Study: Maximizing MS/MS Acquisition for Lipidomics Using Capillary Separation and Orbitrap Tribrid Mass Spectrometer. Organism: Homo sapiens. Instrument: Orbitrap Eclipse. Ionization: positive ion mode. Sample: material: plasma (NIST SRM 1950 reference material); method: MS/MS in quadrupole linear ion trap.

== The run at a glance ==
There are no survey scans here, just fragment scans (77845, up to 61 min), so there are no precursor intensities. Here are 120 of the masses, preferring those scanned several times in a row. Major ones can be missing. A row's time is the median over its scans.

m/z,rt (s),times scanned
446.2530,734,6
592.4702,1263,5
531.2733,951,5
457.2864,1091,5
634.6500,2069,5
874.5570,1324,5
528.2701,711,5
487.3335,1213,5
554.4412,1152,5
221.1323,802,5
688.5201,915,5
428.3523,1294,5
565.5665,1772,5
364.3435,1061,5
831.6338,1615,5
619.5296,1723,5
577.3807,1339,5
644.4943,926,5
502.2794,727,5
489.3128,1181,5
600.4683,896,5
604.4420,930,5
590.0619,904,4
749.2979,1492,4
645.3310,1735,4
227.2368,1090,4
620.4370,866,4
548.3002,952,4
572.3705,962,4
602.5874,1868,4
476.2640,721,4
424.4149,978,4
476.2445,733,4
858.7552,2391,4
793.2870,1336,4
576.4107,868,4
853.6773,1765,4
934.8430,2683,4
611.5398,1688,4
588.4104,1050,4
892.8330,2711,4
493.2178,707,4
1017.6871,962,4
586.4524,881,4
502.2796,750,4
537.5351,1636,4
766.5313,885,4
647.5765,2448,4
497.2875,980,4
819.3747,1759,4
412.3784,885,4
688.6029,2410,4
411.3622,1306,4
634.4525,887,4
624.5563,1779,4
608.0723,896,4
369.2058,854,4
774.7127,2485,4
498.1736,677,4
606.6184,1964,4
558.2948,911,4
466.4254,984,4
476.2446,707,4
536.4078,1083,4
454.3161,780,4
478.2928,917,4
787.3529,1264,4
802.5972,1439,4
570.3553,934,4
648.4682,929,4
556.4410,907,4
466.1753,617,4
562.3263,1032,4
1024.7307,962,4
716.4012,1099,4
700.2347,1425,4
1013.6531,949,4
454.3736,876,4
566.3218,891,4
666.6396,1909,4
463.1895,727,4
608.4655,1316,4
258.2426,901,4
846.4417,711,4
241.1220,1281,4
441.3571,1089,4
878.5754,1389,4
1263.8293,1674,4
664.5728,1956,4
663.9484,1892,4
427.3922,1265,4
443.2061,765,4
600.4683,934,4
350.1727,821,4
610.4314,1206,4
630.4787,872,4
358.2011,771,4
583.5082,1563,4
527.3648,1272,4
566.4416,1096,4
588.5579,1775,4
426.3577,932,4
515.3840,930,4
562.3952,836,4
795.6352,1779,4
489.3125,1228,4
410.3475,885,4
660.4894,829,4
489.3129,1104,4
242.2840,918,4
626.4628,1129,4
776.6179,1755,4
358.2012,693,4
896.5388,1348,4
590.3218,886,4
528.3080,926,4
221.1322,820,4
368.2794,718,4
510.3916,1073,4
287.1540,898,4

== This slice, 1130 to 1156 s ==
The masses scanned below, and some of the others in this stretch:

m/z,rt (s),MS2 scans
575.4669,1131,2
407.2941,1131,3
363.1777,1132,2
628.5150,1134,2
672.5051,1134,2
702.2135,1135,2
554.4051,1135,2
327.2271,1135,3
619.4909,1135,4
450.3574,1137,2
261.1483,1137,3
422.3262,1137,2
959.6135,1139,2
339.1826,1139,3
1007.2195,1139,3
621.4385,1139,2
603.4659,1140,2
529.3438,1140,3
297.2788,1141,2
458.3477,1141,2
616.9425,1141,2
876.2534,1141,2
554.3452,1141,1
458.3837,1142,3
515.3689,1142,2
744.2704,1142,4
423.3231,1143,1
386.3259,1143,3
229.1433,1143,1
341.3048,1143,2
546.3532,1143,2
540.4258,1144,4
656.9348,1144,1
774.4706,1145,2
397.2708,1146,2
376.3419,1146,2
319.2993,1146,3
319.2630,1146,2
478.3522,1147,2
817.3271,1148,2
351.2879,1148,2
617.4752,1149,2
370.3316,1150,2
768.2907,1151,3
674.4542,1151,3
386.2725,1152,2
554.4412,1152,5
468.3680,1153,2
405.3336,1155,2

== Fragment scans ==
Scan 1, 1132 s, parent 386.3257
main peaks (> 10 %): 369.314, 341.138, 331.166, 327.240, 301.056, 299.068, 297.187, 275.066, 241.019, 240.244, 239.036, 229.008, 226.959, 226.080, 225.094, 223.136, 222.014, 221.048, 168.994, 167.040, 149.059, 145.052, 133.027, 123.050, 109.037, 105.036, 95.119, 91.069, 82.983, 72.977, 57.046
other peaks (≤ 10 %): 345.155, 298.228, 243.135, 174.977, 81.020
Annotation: Best ion formula, uncertain: C22H44NO4+. Some main peaks are unassigned, so the spectrum may be mixed.

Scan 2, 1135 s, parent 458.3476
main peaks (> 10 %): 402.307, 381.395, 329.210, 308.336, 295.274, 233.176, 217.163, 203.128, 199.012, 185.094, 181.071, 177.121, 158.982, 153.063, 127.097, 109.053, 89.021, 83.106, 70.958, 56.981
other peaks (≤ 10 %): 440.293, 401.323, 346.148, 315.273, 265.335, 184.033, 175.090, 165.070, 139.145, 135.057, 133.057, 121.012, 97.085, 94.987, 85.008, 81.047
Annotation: Unassigned.

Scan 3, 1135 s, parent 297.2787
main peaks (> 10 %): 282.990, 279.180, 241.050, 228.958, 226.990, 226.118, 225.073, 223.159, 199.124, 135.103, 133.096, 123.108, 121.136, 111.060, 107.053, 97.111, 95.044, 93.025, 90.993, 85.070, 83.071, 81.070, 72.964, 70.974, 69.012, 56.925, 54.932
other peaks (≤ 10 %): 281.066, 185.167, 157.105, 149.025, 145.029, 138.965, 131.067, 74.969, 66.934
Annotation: Best ion formula, uncertain: C19H37O2+. Some main peaks are unassigned, so the spectrum may be mixed.

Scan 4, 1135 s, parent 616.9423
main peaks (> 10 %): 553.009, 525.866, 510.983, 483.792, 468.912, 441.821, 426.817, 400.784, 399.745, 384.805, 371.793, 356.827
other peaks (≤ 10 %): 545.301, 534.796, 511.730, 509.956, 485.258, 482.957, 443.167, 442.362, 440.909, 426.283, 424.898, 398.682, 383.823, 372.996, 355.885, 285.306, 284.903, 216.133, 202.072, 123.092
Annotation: Reads as inorganic or metal-containing ion. Estimated probability 0.65.

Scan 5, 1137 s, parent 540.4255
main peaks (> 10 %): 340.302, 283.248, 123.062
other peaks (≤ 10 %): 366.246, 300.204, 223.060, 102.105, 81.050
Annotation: The ion is C31H58NO6+. A better scan would help confirm this. Some main peaks are unassigned, so the spectrum may be mixed.

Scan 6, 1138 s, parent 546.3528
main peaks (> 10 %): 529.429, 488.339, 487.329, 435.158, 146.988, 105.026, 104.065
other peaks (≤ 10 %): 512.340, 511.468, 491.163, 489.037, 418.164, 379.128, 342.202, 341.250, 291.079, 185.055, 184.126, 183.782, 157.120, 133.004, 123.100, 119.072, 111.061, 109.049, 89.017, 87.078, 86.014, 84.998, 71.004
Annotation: The ion is C26H54NNaO7P+. A better scan would help confirm this. Some main peaks are unassigned, so the spectrum may be mixed.

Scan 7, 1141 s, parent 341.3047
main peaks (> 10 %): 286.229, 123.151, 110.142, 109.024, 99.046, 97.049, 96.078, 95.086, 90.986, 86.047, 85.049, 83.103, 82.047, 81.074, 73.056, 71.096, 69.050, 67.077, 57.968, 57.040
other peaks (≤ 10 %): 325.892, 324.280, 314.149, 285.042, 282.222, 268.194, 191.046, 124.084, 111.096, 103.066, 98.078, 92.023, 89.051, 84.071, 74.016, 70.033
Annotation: The ion is C21H41O3+. A better scan would help confirm this. Some main peaks are unassigned, so the spectrum may be mixed.

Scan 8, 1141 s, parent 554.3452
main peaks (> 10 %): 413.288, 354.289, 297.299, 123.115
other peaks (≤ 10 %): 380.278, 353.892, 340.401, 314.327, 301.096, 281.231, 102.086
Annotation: Best ion formula, uncertain: C26H53NO9P+. A better scan would help confirm this.

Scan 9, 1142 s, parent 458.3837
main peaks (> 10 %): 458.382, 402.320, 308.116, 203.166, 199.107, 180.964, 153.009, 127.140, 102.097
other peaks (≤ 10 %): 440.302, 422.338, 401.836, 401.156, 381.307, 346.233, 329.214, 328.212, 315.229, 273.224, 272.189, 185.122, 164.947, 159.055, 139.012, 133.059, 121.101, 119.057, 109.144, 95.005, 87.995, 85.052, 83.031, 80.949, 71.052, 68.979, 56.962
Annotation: Precursor loses C4H8 to 402.320.

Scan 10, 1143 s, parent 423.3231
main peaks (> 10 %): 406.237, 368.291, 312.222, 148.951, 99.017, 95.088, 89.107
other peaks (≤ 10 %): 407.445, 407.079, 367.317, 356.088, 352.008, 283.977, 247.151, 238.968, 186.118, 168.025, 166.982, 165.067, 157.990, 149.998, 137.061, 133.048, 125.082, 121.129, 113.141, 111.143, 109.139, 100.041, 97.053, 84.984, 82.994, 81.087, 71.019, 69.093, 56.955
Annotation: The ion is C27H44NaO2+. This ion alone may not settle the call. Some main peaks are unassigned, so the spectrum may be mixed.

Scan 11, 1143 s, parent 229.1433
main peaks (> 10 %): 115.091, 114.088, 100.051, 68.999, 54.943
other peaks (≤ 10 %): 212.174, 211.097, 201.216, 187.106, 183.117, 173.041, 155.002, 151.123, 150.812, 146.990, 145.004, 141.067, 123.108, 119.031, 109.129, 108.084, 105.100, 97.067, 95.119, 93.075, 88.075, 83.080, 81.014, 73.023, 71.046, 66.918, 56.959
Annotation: Best ion formula, uncertain: C12H21O4+. Estimated probability 0.54.

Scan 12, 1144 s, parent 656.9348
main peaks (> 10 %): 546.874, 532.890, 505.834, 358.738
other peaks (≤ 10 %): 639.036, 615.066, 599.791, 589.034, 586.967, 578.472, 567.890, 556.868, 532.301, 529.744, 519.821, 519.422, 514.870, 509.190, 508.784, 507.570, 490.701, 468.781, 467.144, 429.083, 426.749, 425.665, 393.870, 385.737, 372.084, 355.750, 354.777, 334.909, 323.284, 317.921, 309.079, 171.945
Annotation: Reads as inorganic or metal-containing ion. Estimated probability 0.65.

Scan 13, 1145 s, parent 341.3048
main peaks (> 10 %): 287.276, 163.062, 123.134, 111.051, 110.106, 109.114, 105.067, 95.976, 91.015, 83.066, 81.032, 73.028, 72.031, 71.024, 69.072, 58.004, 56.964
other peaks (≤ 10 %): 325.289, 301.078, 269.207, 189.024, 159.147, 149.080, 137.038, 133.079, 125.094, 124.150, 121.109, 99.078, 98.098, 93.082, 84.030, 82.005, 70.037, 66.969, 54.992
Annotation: The ion is C21H41O3+. A better scan would help confirm this. Some main peaks are unassigned, so the spectrum may be mixed.

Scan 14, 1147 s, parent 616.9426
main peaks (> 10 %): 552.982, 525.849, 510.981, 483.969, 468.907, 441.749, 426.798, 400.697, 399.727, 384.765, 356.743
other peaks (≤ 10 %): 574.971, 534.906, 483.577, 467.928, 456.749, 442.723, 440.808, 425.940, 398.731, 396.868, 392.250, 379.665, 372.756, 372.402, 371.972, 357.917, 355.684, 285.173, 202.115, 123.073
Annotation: Reads as inorganic or metal-containing ion. Estimated probability 0.65.

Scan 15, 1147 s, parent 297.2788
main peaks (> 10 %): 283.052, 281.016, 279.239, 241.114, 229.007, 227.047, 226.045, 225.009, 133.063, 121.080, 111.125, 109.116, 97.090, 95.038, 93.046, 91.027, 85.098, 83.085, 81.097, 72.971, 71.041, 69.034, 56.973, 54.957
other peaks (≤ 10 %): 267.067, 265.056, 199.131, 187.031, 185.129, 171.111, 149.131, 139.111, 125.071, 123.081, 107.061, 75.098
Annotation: Best ion formula, uncertain: C19H37O2+. Some main peaks are unassigned, so the spectrum may be mixed.

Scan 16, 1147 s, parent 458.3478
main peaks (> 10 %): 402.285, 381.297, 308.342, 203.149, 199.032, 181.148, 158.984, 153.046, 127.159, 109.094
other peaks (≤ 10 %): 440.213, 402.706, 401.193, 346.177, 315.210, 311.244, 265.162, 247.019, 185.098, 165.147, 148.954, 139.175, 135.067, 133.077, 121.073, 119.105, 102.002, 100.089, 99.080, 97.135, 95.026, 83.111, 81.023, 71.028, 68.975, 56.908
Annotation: Best ion formula, uncertain: C25H48NO6+.

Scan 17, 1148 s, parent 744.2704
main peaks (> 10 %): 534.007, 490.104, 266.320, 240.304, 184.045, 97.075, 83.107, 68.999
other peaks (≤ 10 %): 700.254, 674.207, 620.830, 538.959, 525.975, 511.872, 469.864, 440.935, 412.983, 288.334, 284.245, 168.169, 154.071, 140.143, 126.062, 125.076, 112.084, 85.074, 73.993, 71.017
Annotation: Best ion formula, uncertain: C33H46NO18+. A better scan would help confirm this.

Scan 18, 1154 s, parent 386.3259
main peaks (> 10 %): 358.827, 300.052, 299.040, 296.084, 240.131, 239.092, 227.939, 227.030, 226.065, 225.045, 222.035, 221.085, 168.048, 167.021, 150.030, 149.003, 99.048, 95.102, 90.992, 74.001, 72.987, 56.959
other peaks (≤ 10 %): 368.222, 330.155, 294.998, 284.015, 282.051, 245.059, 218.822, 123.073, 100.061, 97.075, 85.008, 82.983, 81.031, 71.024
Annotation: Best ion formula, uncertain: C22H44NO4+. Some main peaks are unassigned, so the spectrum may be mixed.

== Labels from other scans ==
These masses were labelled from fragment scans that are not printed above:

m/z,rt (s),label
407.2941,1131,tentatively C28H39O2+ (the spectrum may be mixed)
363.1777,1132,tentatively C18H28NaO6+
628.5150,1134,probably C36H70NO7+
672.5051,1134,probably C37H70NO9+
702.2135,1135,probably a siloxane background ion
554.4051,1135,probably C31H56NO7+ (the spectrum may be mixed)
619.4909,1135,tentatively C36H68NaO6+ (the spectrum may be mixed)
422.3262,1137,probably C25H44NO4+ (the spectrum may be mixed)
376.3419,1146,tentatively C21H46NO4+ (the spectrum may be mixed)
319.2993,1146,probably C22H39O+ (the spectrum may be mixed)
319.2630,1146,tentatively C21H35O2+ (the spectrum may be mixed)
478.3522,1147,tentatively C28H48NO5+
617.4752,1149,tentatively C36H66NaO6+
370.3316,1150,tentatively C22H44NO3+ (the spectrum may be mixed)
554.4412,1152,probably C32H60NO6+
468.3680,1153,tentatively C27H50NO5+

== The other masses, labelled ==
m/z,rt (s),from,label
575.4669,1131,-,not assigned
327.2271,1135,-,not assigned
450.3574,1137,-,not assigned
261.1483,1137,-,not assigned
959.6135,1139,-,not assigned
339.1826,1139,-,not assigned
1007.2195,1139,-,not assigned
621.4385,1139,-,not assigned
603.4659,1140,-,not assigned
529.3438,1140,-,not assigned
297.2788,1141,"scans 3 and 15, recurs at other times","tentatively C19H37O2+ (the spectrum may be mixed) (perhaps background, or a peak's tail)"
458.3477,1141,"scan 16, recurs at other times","tentatively C25H48NO6+ (perhaps background, or a peak's tail)"
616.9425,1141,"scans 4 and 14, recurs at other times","probably an inorganic or metal-containing ion (perhaps background, or a peak's tail)"
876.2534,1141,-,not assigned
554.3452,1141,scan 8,tentatively C26H53NO9P+
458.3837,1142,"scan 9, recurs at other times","not assigned (perhaps background, or a peak's tail)"
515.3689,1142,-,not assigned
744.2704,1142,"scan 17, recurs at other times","tentatively C33H46NO18+ (perhaps background, or a peak's tail)"
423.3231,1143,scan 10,probably C27H44NaO2+ (the spectrum may be mixed)
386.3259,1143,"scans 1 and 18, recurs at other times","tentatively C22H44NO4+ (the spectrum may be mixed) (perhaps background, or a peak's tail)"
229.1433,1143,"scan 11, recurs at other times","tentatively C12H21O4+ (perhaps background, or a peak's tail)"
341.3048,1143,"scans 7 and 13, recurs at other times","probably C21H41O3+ (the spectrum may be mixed) (perhaps background, or a peak's tail)"
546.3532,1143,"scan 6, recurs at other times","probably C26H54NNaO7P+ (the spectrum may be mixed) (perhaps background, or a peak's tail)"
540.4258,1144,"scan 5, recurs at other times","probably C31H58NO6+ (the spectrum may be mixed) (perhaps background, or a peak's tail)"
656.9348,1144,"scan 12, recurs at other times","probably an inorganic or metal-containing ion (perhaps background, or a peak's tail)"
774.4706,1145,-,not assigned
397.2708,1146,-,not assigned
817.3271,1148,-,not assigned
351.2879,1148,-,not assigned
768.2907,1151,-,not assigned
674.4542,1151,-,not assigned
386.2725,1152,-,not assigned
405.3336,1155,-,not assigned